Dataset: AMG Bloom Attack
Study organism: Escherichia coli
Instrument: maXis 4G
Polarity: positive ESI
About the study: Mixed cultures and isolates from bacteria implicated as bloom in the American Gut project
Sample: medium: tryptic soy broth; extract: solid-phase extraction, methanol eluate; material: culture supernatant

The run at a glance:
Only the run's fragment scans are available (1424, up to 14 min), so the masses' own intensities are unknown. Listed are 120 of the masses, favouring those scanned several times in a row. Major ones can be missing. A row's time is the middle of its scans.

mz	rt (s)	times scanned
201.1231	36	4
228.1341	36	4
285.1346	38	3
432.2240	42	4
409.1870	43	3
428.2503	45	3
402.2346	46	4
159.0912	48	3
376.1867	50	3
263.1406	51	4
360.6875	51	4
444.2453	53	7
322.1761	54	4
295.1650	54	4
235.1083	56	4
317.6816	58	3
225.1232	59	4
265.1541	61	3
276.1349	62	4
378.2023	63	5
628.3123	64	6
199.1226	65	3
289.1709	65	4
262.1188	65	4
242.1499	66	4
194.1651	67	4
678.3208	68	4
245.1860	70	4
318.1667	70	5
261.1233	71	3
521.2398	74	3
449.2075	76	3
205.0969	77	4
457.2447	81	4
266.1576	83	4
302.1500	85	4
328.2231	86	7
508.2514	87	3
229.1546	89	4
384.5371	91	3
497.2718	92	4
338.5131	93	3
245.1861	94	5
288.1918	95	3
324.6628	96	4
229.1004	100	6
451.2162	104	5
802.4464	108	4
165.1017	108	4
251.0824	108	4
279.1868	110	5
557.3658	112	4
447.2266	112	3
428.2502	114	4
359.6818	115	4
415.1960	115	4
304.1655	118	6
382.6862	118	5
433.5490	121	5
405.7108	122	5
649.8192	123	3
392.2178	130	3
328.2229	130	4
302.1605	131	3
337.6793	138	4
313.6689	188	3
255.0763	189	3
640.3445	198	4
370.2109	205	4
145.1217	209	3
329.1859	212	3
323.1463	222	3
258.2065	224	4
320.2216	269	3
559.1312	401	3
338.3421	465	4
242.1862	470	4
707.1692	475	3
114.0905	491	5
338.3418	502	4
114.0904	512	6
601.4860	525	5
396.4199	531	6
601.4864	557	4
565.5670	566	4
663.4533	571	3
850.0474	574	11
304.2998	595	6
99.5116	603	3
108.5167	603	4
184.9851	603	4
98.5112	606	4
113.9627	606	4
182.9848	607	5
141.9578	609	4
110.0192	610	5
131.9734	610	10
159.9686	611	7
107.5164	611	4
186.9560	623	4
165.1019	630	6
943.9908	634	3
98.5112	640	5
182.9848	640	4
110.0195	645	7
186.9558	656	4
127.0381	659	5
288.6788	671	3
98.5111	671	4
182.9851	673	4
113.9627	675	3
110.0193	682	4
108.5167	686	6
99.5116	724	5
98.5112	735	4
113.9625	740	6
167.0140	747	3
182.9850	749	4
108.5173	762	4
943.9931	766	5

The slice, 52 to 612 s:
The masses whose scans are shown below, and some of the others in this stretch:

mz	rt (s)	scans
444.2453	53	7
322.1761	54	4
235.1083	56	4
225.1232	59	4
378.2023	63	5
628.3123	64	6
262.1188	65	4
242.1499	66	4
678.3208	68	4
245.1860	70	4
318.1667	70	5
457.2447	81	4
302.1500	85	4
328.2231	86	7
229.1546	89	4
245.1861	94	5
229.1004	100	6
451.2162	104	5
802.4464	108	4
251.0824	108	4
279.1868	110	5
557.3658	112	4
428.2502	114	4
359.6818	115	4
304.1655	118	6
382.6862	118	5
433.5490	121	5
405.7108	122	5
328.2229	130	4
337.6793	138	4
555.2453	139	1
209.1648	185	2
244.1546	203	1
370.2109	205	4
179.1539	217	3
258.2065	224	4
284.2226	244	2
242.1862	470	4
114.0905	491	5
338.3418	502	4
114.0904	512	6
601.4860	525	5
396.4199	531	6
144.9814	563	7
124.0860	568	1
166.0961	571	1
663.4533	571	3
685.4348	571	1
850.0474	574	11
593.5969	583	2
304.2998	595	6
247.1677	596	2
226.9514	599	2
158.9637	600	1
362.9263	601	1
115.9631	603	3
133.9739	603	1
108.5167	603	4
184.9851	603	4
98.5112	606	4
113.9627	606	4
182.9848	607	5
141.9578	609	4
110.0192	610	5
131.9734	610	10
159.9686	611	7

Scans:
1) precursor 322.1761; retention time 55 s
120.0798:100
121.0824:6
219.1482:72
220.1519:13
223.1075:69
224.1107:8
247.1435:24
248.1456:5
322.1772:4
Composition C16H24N3O4+; not identified further. Confidence 1.00. Likely class: Polypeptides. May be an in-source fragment.
Peak formulas, by exact mass:
- 120.0798: C8H10N+
- 219.1482: C13H19N2O+
- 247.1435: C14H19N2O2+

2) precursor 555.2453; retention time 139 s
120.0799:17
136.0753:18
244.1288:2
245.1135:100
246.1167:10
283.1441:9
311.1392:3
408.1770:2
C28H35N4O8+; most likely C28H34N4O8 as [M+H]+. No structure assigned. Confidence 0.99. Likely class: Polypeptides.
Structure candidates for C28H34N4O8 [M+H]+, most likely first:
- NC(Cc1ccccc1)C(=O)NC(Cc1ccc(O)cc1)C(=O)N1CCCC1C(=O)NC(CCC(=O)O)C(=O)O (in silico) (0.20)
- NC(Cc1ccc(O)cc1)C(=O)NC(Cc1ccccc1)C(=O)N1CCCC1C(=O)NC(CCC(=O)O)C(=O)O (in silico) (0.03)
- none of these (0.77)
Peak formulas, by exact mass:
- 120.0799: C8H10N+
- 136.0753: C8H10NO+
- 245.1135: C13H15N3O2+•

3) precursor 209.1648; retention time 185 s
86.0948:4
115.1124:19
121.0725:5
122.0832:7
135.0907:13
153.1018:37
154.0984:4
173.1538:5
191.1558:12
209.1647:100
Composition C12H21N2O+; not identified further. Confidence 0.99.
Peak formulas, by exact mass:
- 122.0832: C7H10N2+•
- 135.0907: C8H11N2+
- 153.1018: C8H13N2O+
- 209.1647: C12H21N2O+ (precursor)

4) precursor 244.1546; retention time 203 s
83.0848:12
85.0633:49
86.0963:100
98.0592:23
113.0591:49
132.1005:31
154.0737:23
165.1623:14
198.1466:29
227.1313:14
Composition C12H22NO4+; not identified further. Confidence 0.96. Likely class: Carboxylic acids and derivatives.
Peak formulas, by exact mass:
- 83.0848: C6H11+
- 85.0633: C5H9O+
- 86.0963: C5H12N+
- 98.0592: C5H8NO+
- 113.0591: C6H9O2+
- 132.1005: C6H14NO2+
- 198.1466: C11H20NO2+

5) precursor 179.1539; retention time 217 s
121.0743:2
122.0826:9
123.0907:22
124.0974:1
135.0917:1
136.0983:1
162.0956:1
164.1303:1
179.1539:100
C11H19N2+; most likely C11H18N2 as [M+H]+. No structure assigned. Confidence 0.99. Likely class: Diazines.
Structure candidates for C11H18N2 [M+H]+, most likely first:
- Cc1cnc(C)c(CCC(C)C)n1 (0.48)
- 3,5-dimethyl-2-(3-methylbutyl)pyrazine, Cc1cnc(CCC(C)C)c(C)n1 (0.12)
- 5-Isopentyl-2,3-dimethylpyrazine, Cc1ncc(CCC(C)C)nc1C (0.04)
- none of these (0.36)
Peak formulas, by exact mass:
- 121.0743: C7H9N2+
- 122.0826: C7H10N2+•
- 123.0907: C7H11N2+
- 135.0917: C8H11N2+
- 179.1539: C11H19N2+ (precursor)

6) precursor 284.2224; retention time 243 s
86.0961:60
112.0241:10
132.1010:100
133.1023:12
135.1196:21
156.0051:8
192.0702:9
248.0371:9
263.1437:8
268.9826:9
C16H30NO3+; most likely C16H29NO3 as [M+H]+. No structure assigned. Confidence 0.95.
Peak formulas, by exact mass:
- 86.0961: C5H12N+
- 132.1010: C6H14NO2+

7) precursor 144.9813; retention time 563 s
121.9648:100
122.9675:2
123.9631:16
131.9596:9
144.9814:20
Likely inorganic or metal-containing ion. Confidence 0.80.

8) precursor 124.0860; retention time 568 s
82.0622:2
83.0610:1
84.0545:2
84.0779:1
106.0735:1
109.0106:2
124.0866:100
Tentative composition C6H10N3+.

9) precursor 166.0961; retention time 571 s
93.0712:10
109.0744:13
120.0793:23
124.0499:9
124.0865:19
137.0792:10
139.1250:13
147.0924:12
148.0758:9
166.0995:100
Low-mass fragments fit 124.0499 C5H6N3O+, 120.0793 C8H10N+.

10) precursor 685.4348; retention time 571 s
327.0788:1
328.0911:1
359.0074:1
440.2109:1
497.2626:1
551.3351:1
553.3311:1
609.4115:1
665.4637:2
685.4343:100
Composition C42H63NaO4P+; not identified further. This ion alone may not settle the call.

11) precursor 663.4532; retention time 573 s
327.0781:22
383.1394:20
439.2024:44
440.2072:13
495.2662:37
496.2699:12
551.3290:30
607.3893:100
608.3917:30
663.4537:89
Level 2: Tris(2,4-di-tert-butylphenyl)phosphate | C42H63O4P | [M+H]+ | CC(C)(C)c1ccc(OP(=O)(Oc2ccc(C(C)(C)C)cc2C(C)(C)C)Oc2ccc(C(C)(C)C)cc2C(C)(C)C)c(C(C)(C)C)c1.
Peak formulas, by exact mass:
- 383.1394: C22H24O4P+
- 607.3893: C38H56O4P+
- 663.4537: C42H64O4P+ (precursor)

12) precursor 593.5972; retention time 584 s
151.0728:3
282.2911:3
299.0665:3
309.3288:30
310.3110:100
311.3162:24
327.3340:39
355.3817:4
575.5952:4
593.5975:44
Tentative composition C38H77N2O2+. This spectrum alone may not be enough to confirm it.

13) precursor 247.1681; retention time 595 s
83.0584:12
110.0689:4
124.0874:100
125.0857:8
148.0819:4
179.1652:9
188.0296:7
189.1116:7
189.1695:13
Tentative composition C16H23O2+. This scan alone may not settle the call. Confidence 0.77.

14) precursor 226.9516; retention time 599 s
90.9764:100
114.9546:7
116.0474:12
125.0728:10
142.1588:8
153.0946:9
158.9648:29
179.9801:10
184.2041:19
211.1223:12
Likely salt cluster ion. Confidence 0.97.

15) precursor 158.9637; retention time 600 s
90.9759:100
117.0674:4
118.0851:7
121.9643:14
Likely salt cluster ion. Confidence 0.65.

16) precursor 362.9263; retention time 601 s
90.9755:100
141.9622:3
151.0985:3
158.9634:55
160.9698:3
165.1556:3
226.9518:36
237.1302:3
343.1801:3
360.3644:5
Likely salt cluster ion. Confidence 0.80.

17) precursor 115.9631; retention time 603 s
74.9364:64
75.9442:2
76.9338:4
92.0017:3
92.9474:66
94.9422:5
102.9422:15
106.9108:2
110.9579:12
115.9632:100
Likely inorganic or metal-containing ion. Confidence 0.80.

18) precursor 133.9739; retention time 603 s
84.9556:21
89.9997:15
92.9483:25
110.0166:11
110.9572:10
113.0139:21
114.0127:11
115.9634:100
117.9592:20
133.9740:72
Likely inorganic or metal-containing ion. Confidence 0.65.

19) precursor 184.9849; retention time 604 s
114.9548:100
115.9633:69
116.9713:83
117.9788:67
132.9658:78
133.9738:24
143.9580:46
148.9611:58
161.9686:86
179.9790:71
Likely inorganic or metal-containing ion. Confidence 0.80.

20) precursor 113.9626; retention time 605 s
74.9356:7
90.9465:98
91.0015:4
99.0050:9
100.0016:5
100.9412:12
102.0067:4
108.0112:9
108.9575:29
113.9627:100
Likely inorganic or metal-containing ion. Confidence 0.80.

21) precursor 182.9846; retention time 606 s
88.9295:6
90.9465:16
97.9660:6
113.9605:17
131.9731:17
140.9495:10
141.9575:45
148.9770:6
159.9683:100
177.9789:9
Likely inorganic or metal-containing ion. Confidence 0.80.

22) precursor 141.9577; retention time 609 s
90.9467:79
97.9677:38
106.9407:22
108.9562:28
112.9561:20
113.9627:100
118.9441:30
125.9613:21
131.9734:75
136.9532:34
Likely inorganic or metal-containing ion. Confidence 0.80.

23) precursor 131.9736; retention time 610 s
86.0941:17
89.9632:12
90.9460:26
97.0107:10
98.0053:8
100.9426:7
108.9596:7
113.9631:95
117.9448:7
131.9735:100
Likely inorganic or metal-containing ion. Confidence 0.80.

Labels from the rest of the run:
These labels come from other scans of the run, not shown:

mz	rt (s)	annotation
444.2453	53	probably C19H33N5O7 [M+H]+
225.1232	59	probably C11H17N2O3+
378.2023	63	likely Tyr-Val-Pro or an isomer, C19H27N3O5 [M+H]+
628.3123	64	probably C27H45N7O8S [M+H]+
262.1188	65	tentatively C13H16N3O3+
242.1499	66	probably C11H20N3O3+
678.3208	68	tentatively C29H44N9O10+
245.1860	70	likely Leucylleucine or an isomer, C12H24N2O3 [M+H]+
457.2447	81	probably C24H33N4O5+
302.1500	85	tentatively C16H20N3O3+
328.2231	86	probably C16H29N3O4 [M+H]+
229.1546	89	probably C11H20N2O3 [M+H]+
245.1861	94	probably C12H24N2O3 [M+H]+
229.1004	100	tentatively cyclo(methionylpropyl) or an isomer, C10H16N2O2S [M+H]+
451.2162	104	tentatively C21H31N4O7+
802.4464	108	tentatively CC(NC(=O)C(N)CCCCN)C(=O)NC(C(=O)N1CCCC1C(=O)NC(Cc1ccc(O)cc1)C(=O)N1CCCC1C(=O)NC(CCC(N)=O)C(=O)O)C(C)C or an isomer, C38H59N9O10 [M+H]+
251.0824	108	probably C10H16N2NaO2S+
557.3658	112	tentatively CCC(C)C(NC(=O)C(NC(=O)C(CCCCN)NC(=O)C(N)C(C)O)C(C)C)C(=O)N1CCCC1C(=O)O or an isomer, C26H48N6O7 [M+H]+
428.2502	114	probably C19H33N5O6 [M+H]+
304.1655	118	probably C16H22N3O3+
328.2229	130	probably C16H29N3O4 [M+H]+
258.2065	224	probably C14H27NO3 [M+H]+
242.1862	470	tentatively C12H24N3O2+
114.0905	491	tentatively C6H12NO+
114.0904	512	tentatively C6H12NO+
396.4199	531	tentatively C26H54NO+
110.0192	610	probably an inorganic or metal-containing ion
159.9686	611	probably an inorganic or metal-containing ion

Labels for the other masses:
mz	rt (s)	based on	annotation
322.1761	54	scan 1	C16H24N3O4+
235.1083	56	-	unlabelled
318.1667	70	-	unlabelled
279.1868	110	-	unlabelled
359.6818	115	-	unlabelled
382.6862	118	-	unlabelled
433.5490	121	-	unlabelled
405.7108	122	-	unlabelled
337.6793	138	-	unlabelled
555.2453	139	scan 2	probably C28H34N4O8 [M+H]+
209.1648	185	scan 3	C12H21N2O+
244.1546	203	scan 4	C12H22NO4+
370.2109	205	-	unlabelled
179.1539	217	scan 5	probably C11H18N2 [M+H]+
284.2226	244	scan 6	probably C16H29NO3 [M+H]+
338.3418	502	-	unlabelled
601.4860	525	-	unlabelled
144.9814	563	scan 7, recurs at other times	probably an inorganic or metal-containing ion (perhaps background, or a peak's tail)
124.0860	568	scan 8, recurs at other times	tentatively C6H10N3+ (perhaps background, or a peak's tail)
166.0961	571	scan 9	unlabelled
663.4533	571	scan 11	putatively Tris(2,4-di-tert-butylphenyl)phosphate, C42H63O4P [M+H]+, usually a lab contaminant
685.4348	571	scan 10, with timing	probably [M+Na]+ of the molecule that gives 663.4533 (putatively Tris(2,4-di-tert-butylphenyl)phosphate), usually a lab contaminant
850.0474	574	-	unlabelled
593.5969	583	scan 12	tentatively C38H77N2O2+
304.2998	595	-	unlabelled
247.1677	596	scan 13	tentatively C16H23O2+
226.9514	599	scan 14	probably a salt cluster ion
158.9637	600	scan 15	probably a salt cluster ion
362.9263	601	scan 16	probably a salt cluster ion
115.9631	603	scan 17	probably an inorganic or metal-containing ion
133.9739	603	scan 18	probably an inorganic or metal-containing ion
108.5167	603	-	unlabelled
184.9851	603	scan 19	probably an inorganic or metal-containing ion
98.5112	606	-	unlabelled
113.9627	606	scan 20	probably an inorganic or metal-containing ion
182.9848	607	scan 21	probably an inorganic or metal-containing ion
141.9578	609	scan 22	probably an inorganic or metal-containing ion
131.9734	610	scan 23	probably an inorganic or metal-containing ion

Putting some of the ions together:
- At 571 s, 2 masses probably come from one molecule, putatively Tris(2,4-di-tert-butylphenyl)phosphate (C42H63O4P), usually a lab contaminant: 663.4533 [M+H]+ and 685.4348 [M+Na]+.